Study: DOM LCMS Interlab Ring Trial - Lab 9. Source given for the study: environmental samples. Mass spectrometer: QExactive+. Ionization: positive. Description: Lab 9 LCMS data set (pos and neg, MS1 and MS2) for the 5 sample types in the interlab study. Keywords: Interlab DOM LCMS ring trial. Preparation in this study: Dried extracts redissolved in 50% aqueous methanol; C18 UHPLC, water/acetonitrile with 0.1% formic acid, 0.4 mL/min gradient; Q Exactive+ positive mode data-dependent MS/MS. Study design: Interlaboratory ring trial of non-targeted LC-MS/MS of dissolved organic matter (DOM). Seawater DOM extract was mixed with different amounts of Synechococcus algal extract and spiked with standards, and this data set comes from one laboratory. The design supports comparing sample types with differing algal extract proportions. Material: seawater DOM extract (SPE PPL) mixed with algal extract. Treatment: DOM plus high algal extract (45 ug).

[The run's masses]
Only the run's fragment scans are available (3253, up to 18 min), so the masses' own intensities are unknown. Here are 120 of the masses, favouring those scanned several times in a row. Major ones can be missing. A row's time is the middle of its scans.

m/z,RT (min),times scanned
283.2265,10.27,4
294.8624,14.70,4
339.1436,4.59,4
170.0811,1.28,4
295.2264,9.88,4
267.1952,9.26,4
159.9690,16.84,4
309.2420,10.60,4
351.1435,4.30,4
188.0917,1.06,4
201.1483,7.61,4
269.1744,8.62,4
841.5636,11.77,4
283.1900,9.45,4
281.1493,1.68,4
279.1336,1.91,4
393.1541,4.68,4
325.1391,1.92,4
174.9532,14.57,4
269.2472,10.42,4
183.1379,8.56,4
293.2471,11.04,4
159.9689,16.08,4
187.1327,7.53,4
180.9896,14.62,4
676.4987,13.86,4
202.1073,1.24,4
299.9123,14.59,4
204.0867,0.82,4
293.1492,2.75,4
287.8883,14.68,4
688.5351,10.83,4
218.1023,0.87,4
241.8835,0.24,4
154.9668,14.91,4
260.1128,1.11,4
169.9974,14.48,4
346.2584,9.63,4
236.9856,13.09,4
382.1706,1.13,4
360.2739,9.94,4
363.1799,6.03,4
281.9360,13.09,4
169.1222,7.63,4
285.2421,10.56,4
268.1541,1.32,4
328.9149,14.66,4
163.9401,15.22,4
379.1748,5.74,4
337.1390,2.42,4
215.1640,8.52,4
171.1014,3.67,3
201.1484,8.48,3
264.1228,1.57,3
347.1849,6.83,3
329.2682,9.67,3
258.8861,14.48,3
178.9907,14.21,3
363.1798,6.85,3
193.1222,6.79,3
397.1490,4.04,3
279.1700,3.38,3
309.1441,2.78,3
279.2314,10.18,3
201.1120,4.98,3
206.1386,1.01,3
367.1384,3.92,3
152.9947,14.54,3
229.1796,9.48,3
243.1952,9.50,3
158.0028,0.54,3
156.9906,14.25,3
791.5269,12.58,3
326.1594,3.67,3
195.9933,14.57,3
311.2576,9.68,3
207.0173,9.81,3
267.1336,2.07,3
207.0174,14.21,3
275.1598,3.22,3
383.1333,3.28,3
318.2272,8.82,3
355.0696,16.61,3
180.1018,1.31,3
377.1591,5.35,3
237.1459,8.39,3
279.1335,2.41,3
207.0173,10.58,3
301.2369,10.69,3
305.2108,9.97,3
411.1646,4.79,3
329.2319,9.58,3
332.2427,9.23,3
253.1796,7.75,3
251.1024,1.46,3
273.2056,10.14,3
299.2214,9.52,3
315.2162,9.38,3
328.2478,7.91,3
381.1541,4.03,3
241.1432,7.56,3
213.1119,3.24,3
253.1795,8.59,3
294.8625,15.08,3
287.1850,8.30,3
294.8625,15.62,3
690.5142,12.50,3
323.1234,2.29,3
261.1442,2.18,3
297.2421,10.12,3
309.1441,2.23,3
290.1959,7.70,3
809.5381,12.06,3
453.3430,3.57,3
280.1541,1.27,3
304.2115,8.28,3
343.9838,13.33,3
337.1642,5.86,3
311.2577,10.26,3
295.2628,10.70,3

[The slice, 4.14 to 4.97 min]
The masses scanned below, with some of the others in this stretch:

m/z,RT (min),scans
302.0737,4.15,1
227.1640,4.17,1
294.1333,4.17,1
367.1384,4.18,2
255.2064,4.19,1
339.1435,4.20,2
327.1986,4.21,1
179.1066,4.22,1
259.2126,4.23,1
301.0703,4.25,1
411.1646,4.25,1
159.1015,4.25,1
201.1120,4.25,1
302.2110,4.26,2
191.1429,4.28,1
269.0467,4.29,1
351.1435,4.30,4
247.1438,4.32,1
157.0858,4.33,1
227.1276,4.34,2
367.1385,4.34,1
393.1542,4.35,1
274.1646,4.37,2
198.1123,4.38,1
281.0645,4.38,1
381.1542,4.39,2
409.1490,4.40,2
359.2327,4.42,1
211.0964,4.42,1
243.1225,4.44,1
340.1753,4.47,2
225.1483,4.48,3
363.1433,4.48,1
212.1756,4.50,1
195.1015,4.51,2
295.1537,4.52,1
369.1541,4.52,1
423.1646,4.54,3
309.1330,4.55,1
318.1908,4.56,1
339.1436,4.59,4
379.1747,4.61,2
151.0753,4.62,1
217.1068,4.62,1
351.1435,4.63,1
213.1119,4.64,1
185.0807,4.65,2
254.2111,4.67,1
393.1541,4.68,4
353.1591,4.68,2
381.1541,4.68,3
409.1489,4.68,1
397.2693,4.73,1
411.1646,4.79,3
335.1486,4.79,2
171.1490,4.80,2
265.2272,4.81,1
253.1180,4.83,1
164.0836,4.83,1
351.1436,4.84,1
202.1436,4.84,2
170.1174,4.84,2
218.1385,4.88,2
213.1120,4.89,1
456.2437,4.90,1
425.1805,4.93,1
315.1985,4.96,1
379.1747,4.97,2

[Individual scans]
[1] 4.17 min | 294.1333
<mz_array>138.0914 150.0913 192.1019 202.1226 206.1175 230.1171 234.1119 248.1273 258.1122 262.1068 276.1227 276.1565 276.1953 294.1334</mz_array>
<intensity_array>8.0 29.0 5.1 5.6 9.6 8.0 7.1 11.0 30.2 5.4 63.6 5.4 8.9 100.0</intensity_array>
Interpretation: C15H20NO5+; most likely C15H19NO5 as [M+H]+. No structure assigned.

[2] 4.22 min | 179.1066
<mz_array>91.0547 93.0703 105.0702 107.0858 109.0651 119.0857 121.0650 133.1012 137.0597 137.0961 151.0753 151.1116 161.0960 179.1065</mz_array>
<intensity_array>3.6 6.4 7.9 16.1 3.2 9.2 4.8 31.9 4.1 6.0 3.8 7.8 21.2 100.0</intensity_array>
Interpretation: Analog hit: Dihydrojasmonic Acid | CCCCCC1C(=O)CCC1CC(=O)O | [M+H-2H2O]+ | delta +1.9793 | +O -CH2. Ion formula C11H15O2+. Treat the relationship as a lead only.
Peaks: 179.1065 C11H15O2+ precursor; 161.0960 C11H13O+ (H2O lost); 151.1116 C10H15O+ (CO lost); 151.0753 C9H11O2+ (C2H4 lost); 137.0961 C9H13O+ (C2H2O lost); 137.0597 C8H9O2+ (C3H6 lost); 133.1012 C10H13+ (CH2O2 lost); 121.0650 C8H9O+ (C3H6O lost); 119.0857 C9H11+ (C2H4O2 lost); 109.0651 C7H9O+ (C4H6O lost); 107.0858 C8H11+ (C3H4O2 lost); 105.0702 C8H9+ (C3H6O2 lost); 93.0703 C7H9+ (C4H6O2 lost); 91.0547 C7H7+ (C4H8O2 lost)

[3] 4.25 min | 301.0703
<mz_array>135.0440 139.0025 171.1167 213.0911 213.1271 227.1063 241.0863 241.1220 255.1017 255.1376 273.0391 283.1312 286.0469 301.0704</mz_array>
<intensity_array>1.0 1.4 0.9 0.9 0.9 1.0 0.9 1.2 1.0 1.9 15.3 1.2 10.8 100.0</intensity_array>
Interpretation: Composition C16H13O6+; not identified further.
Peaks: 301.0704 C16H13O6+ precursor; 273.0391 C14H9O6+ (C2H4 lost); 213.0911 C14H13O2+ (C2O4 lost); 135.0440 C8H7O2+

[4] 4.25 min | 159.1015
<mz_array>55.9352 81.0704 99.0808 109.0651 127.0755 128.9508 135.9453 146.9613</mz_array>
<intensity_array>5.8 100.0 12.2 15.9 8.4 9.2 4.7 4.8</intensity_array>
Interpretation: C8H15O3+; most likely C8H14O3 as [M+H]+. No structure assigned.
Peaks: 127.0755 C7H11O2+ (CH4O lost); 109.0651 C7H9O+; 99.0808 C6H11O+ (C2H4O2 lost); 81.0704 C6H9+ (C2H6O3 lost)

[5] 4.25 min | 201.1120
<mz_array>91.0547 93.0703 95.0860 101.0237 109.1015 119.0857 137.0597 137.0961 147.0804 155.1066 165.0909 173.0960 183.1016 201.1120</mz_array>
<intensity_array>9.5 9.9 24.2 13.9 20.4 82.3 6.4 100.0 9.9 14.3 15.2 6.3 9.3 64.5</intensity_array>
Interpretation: Composition C10H17O4+; not identified further.
Peaks: 201.1120 C10H17O4+ precursor; 183.1016 C10H15O3+ (H2O lost); 165.0909 C10H13O2+ (2 H2O lost); 155.1066 C9H15O2+ (CH2O2 lost); 147.0804 C10H11O+ (3 H2O lost); 137.0961 C9H13O+ (CH2O2 + H2O lost); 137.0597 C8H9O2+; 119.0857 C9H11+; 109.1015 C8H13+ (C2H4O4 lost); 101.0237 C4H5O3+; 95.0860 C7H11+; 93.0703 C7H9+; 91.0547 C7H7+

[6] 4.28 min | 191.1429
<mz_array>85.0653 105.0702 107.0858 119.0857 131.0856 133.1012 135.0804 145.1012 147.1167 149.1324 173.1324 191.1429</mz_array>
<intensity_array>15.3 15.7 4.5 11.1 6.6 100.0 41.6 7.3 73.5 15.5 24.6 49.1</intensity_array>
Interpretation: Composition C13H19O+; not identified further.
Peaks: 191.1429 C13H19O+ precursor; 173.1324 C13H17+ (H2O lost); 149.1324 C11H17+ (C2H2O lost); 147.1167 C11H15+ (C2H4O lost); 145.1012 C11H13+ (C2H6O lost); 135.0804 C9H11O+ (C4H8 lost); 133.1012 C10H13+ (C3H6O lost); 131.0856 C10H11+ (C3H8O lost); 119.0857 C9H11+ (C4H8O lost); 107.0858 C8H11+ (C5H8O lost); 105.0702 C8H9+ (C5H10O lost); 85.0653 C5H9O+

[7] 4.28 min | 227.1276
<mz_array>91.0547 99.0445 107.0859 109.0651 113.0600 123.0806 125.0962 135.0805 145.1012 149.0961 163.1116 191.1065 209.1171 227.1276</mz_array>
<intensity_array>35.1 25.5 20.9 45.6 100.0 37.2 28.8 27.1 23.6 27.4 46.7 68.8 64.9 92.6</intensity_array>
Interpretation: C12H19O4+; most likely C12H18O4 as [M+H]+. No structure assigned.
Peaks: 227.1276 C12H19O4+ precursor; 209.1171 C12H17O3+ (H2O lost); 191.1065 C12H15O2+ (2 H2O lost); 163.1116 C11H15O+ (CH2O2 + H2O lost); 149.0961 C10H13O+ (C2H6O3 lost); 145.1012 C11H13+; 135.0805 C9H11O+ (C3H8O3 lost); 125.0962 C8H13O+; 123.0806 C8H11O+; 113.0600 C6H9O2+; 109.0651 C7H9O+; 107.0859 C8H11+; 99.0445 C5H7O2+; 91.0547 C7H7+

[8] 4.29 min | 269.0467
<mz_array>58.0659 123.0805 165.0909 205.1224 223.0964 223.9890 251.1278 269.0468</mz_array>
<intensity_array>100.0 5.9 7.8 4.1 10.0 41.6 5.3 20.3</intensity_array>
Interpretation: Ion formula probably C12H16BrN2+. What was isolated is the M+2 isotope of that ion.

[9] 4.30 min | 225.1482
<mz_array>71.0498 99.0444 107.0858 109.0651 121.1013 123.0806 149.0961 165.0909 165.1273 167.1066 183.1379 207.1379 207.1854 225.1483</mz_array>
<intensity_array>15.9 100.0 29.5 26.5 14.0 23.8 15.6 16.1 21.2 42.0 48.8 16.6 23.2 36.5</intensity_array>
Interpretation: C13H21O3+; most likely C13H20O3 as [M+H]+. No structure assigned.
Peaks: 225.1483 C13H21O3+ precursor; 207.1379 C13H19O2+ (H2O lost); 183.1379 C11H19O2+ (C2H2O lost); 167.1066 C10H15O2+ (C3H6O lost); 165.1273 C11H17O+ (C2H4O2 lost); 165.0909 C10H13O2+ (C3H8O lost); 149.0961 C10H13O+ (C3H8O2 lost); 123.0806 C8H11O+; 121.1013 C9H13+; 109.0651 C7H9O+; 107.0858 C8H11+; 99.0444 C5H7O2+; 71.0498 C4H7O+

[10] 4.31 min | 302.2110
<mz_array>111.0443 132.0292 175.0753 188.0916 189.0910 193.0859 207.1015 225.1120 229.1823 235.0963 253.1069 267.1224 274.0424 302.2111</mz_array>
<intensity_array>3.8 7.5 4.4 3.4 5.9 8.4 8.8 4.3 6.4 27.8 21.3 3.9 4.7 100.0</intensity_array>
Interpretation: By mass alone: 111.0443 C6H7O2+.

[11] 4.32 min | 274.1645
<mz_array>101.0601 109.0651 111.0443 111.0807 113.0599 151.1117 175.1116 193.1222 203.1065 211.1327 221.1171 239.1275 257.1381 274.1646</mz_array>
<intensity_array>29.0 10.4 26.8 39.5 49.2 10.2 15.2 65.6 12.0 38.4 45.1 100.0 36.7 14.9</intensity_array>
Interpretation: C13H24NO5+; most likely C13H20O5 as [M+NH4]+. No structure assigned.
Peaks: 274.1646 C13H24NO5+ precursor; 257.1381 C13H21O5+ (NH3 lost); 239.1275 C13H19O4+ (H2O + NH3 lost); 221.1171 C13H17O3+ (2 H2O + NH3 lost); 211.1327 C12H19O3+ (CH5NO2 lost); 203.1065 C13H15O2+; 193.1222 C12H17O2+; 175.1116 C12H15O+; 151.1117 C10H15O+; 113.0599 C6H9O2+; 111.0807 C7H11O+; 111.0443 C6H7O2+; 109.0651 C7H9O+; 101.0601 C5H9O2+
Candidates for C13H20O5 [M+NH4]+, with the chance of each: CC1CC(C)(C2OC(=O)C(C)C(O)C2C)OC1=O (0.37); CC(=O)C1(C)CC2(O)CC(C)(C(C)=O)OC2(C)O1 (0.08); other (0.55)

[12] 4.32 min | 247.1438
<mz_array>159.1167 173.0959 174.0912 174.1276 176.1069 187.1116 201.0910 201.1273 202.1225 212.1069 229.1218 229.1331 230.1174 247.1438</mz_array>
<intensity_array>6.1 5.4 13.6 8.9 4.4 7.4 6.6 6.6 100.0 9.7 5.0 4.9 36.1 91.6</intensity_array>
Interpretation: Composition C14H19N2O2+; not identified further.
Peaks: 247.1438 C14H19N2O2+ precursor; 230.1174 C14H16NO2+ (NH3 lost); 229.1331 C14H17N2O+ (H2O lost); 212.1069 C14H14NO+ (H2O + NH3 lost); 202.1225 C13H16NO+ (CH3NO lost); 201.0910 C13H13O2+ (CH6N2 lost); 187.1116 C13H15O+ (CH4N2O lost); 176.1069 C11H14NO+ (C3H5NO lost); 174.1276 C12H16N+ (C2H3NO2 lost); 174.0912 C11H12NO+ (C3H7NO lost); 173.0959 C12H13O+ (C2H6N2O lost); 159.1167 C12H15+ (C2H4N2O2 lost)

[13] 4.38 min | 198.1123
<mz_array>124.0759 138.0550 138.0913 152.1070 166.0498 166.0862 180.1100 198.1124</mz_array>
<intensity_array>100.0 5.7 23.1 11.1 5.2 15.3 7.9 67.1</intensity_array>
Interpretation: C10H16NO3+; most likely C10H15NO3 as [M+H]+. No structure assigned.
Peaks: 198.1124 C10H16NO3+ precursor; 166.0862 C9H12NO2+ (CH4O lost); 152.1070 C9H14NO+ (CH2O2 lost); 138.0913 C8H12NO+ (C2H4O2 lost); 138.0550 C7H8NO2+ (C3H8O lost); 124.0759 C7H10NO+ (C3H6O2 lost)

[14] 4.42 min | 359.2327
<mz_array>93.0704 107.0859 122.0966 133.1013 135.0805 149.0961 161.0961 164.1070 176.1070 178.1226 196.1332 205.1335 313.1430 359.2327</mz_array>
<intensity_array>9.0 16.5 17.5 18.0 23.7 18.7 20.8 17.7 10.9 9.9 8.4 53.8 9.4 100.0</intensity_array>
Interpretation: Composition C21H31N2O3+; not identified further. A better scan would help confirm this.
Peaks: 359.2327 C21H31N2O3+ precursor; 205.1335 C12H17N2O+; 196.1332 C11H18NO2+; 178.1226 C11H16NO+; 176.1070 C11H14NO+; 164.1070 C10H14NO+; 161.0961 C11H13O+; 149.0961 C10H13O+; 135.0805 C9H11O+; 133.1013 C10H13+; 122.0966 C8H12N+; 107.0859 C8H11+; 93.0704 C7H9+

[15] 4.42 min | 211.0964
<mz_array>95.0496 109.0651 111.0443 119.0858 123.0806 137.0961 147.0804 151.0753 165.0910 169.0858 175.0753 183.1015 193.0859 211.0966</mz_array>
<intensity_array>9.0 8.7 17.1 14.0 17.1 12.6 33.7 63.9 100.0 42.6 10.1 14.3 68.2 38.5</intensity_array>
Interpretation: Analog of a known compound (CC(C(=O)O)=C1CCC2(C)CCC(=O)C(C)C2C1=O); mass difference -54.0470, -C4H6. Ion C11H15O4+, neutral C11H14O4. The link is tentative.
Peaks: 211.0966 C11H15O4+ precursor; 193.0859 C11H13O3+ (H2O lost); 183.1015 C10H15O3+ (CO lost); 175.0753 C11H11O2+ (2 H2O lost); 165.0910 C10H13O2+ (CH2O2 lost); 151.0753 C9H11O2+ (C2H4O2 lost); 147.0804 C10H11O+ (CH2O2 + H2O lost); 137.0961 C9H13O+ (C2H2O3 lost); 123.0806 C8H11O+ (C3H4O3 lost); 119.0858 C9H11+ (C2H4O4 lost); 109.0651 C7H9O+; 95.0496 C6H7O+

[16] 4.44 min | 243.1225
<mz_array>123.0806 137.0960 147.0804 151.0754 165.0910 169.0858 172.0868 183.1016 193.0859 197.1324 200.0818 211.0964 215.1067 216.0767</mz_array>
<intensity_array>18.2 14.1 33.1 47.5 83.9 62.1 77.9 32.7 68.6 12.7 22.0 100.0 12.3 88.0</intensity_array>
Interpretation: Composition C12H19O5+; not identified further.
Peaks: 211.0964 C11H15O4+ (CH4O lost); 193.0859 C11H13O3+; 183.1016 C10H15O3+ (C2H4O2 lost); 169.0858 C9H13O3+ (C3H6O2 lost); 165.0910 C10H13O2+ (C2H6O3 lost); 151.0754 C9H11O2+ (C3H8O3 lost); 147.0804 C10H11O+; 137.0960 C9H13O+; 123.0806 C8H11O+

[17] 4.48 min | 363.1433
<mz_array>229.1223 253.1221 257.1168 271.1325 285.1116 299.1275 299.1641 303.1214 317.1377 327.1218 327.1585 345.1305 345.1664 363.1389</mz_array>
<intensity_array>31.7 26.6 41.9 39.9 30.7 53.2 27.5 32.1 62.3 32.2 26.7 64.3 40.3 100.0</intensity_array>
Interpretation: Precursor loses CH2O2 + H2O to 299.1275.

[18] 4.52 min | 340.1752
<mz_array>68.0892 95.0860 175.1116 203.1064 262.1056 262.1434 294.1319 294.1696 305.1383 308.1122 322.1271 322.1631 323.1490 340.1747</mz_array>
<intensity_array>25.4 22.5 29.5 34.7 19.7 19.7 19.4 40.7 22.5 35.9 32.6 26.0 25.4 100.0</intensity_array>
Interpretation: Composition C17H26NO6+; not identified further.
Peaks: 340.1747 C17H26NO6+ precursor; 323.1490 C17H23O6+ (NH3 lost); 305.1383 C17H21O5+ (H2O + NH3 lost); 203.1064 C13H15O2+; 175.1116 C12H15O+; 95.0860 C7H11+

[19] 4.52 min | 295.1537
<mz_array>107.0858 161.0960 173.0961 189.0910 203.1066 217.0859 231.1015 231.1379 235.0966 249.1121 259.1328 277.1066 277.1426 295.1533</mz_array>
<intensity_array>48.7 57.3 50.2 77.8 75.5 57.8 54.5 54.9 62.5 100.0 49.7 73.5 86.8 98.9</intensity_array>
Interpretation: C16H23O5+; most likely C16H22O5 as [M+H]+. No structure assigned.
Peaks: 295.1533 C16H23O5+ precursor; 259.1328 C16H19O3+ (2 H2O lost); 249.1121 C14H17O4+ (C2H6O lost); 235.0966 C13H15O4+ (C3H8O lost); 231.1379 C15H19O2+ (CH2O2 + H2O lost); 231.1015 C14H15O3+; 217.0859 C13H13O3+; 203.1066 C13H15O2+ (C3H8O3 lost); 189.0910 C12H13O2+; 173.0961 C12H13O+; 161.0960 C11H13O+; 107.0858 C8H11+
Candidates for C16H22O5 [M+H]+, with the chance of each: C=C1C(=O)OC2OC3(C)CCC4C(C)CCC1(C)C24OO3 (0.10); CC1=C(C=O)OC2OC3(C)CCC4C(C)CCC1C24OO3 (0.03); other (0.87)

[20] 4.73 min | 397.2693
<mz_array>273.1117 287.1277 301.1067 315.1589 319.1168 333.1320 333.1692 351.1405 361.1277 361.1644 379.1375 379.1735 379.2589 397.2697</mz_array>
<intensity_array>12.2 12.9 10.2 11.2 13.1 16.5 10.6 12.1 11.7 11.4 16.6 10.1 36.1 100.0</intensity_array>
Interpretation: Precursor loses H2O to 379.2589.

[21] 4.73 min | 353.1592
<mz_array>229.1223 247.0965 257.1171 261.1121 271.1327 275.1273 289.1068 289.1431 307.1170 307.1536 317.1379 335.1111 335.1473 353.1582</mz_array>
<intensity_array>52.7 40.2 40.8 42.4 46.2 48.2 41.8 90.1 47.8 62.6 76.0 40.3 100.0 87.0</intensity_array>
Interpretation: Precursor loses CH2O2 + H2O to 289.1431.

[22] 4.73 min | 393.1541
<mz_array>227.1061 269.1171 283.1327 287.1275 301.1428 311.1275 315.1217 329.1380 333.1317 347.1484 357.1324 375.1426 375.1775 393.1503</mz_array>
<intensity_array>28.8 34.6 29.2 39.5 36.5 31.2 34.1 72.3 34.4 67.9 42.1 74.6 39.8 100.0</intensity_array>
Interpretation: Unknown.

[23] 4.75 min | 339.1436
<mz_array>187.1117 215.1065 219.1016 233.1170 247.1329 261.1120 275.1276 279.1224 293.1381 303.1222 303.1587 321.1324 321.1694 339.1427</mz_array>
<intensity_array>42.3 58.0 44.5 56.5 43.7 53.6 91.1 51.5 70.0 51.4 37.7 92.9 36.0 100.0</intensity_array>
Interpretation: C17H23O7+; most likely C17H22O7 as [M+H]+. No structure assigned.
Peaks: 339.1427 C17H23O7+ precursor; 293.1381 C16H21O5+ (CH2O2 lost); 279.1224 C15H19O5+ (C2H4O2 lost); 275.1276 C16H19O4+ (CH2O2 + H2O lost); 261.1120 C15H17O4+ (C2H6O3 lost); 247.1329 C15H19O3+ (C2H4O4 lost); 233.1170 C14H17O3+; 219.1016 C13H15O3+; 215.1065 C14H15O2+; 187.1117 C13H15O+

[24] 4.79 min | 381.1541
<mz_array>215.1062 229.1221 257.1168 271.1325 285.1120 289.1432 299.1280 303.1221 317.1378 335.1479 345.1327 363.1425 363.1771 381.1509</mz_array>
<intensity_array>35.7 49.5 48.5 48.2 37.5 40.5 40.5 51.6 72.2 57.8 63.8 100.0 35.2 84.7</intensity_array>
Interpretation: Unknown.

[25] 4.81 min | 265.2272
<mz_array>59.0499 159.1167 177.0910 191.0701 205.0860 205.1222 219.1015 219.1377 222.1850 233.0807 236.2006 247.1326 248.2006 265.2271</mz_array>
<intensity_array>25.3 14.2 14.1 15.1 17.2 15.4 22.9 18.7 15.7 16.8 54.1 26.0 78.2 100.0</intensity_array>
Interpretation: Ion formula probably C16H29N2O+.

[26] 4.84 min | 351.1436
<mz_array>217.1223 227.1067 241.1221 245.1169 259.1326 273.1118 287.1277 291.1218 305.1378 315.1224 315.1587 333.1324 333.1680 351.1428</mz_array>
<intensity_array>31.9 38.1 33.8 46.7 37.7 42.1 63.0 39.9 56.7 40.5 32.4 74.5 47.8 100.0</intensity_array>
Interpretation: C18H23O7+; most likely C18H22O7 as [M+H]+. No structure assigned.
Peaks: 351.1428 C18H23O7+ precursor; 287.1277 C17H19O4+ (CH2O2 + H2O lost); 273.1118 C16H17O4+ (C2H6O3 lost); 259.1326 C16H19O3+ (C2H4O4 lost); 245.1169 C15H17O3+; 241.1221 C16H17O2+; 227.1067 C15H15O2+; 217.1223 C14H17O2+

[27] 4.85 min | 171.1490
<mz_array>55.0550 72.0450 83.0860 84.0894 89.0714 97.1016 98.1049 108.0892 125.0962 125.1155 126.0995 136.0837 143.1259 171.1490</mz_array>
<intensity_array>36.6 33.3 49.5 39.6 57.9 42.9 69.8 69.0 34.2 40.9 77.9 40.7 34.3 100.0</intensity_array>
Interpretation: Composition C9H19N2O+; not identified further. A better scan would help confirm this.

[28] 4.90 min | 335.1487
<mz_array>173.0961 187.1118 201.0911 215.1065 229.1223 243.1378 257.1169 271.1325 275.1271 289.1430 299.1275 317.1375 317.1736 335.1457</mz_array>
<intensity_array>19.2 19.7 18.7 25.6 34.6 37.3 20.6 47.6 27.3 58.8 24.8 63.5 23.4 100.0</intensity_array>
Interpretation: Precursor loses 2 H2O to 299.1275, CH2O2 to 289.1430, CH2O2 + H2O to 271.1325, C6H10O5 to 173.0961. By mass alone: 173.0961 C12H13O+.

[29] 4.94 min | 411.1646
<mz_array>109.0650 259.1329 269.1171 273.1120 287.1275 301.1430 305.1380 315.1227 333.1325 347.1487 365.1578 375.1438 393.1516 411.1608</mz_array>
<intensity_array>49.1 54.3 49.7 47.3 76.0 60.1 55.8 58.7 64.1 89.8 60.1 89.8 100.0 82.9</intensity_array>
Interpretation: C20H27O9+; most likely C20H26O9 as [M+H]+. No structure assigned.
Peaks: 375.1438 C20H23O7+ (2 H2O lost); 347.1487 C19H23O6+ (CH2O2 + H2O lost); 315.1227 C18H19O5+; 287.1275 C17H19O4+; 273.1120 C16H17O4+; 269.1171 C17H17O3+; 259.1329 C16H19O3+; 109.0650 C7H9O+

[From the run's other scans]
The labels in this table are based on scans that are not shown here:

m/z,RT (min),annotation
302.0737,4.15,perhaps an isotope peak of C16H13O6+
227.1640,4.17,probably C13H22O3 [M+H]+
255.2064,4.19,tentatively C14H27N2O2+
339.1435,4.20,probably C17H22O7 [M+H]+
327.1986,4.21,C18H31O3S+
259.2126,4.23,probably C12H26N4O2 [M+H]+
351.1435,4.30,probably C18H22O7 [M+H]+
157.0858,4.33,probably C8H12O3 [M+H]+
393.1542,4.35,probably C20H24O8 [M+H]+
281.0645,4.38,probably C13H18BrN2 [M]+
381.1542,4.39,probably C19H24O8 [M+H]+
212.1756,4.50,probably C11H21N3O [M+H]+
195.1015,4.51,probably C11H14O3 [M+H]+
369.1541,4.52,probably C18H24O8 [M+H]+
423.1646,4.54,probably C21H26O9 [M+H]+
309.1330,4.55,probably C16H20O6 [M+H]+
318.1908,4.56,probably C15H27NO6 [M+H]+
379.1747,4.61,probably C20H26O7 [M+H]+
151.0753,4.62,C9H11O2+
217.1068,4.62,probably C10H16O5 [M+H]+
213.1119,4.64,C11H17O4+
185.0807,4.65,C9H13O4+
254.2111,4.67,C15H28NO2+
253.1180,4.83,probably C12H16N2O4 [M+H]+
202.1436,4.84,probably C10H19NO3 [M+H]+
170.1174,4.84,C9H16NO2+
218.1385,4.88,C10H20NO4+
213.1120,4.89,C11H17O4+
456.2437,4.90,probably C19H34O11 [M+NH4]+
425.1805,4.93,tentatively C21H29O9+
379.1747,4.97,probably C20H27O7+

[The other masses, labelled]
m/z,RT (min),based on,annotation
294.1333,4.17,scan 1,probably C15H19NO5 [M+H]+
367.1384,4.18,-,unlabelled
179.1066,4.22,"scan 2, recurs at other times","C11H15O2+ (perhaps background, or a peak's tail)"
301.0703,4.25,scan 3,C16H13O6+
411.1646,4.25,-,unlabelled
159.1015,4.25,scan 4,probably C8H14O3 [M+H]+
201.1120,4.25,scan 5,C10H17O4+
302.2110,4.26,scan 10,unlabelled
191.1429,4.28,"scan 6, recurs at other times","C13H19O+ (perhaps background, or a peak's tail)"
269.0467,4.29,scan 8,perhaps an isotope peak of C12H16BrN2+
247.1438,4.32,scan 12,C14H19N2O2+
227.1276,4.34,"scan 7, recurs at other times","probably C12H18O4 [M+H]+ (perhaps background, or a peak's tail)"
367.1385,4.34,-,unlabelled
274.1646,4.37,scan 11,probably C13H20O5 [M+NH4]+
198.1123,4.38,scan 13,probably C10H15NO3 [M+H]+
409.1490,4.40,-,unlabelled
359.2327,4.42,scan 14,probably C21H31N2O3+
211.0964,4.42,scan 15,C11H15O4+
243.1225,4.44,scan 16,C12H19O5+
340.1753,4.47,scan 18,C17H26NO6+
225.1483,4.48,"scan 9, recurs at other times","probably C13H20O3 [M+H]+ (perhaps background, or a peak's tail)"
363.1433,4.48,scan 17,unlabelled
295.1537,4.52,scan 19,probably C16H22O5 [M+H]+
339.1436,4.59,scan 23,probably C17H22O7 [M+H]+
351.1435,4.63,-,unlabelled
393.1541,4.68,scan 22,unlabelled
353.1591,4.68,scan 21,unlabelled
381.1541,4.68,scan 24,unlabelled
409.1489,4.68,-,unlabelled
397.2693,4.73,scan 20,unlabelled
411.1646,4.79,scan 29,probably C20H26O9 [M+H]+
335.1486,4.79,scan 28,unlabelled
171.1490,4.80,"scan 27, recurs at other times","probably C9H19N2O+ (perhaps background, or a peak's tail)"
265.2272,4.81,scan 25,tentatively C16H29N2O+
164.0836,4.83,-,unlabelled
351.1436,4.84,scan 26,probably C18H22O7 [M+H]+
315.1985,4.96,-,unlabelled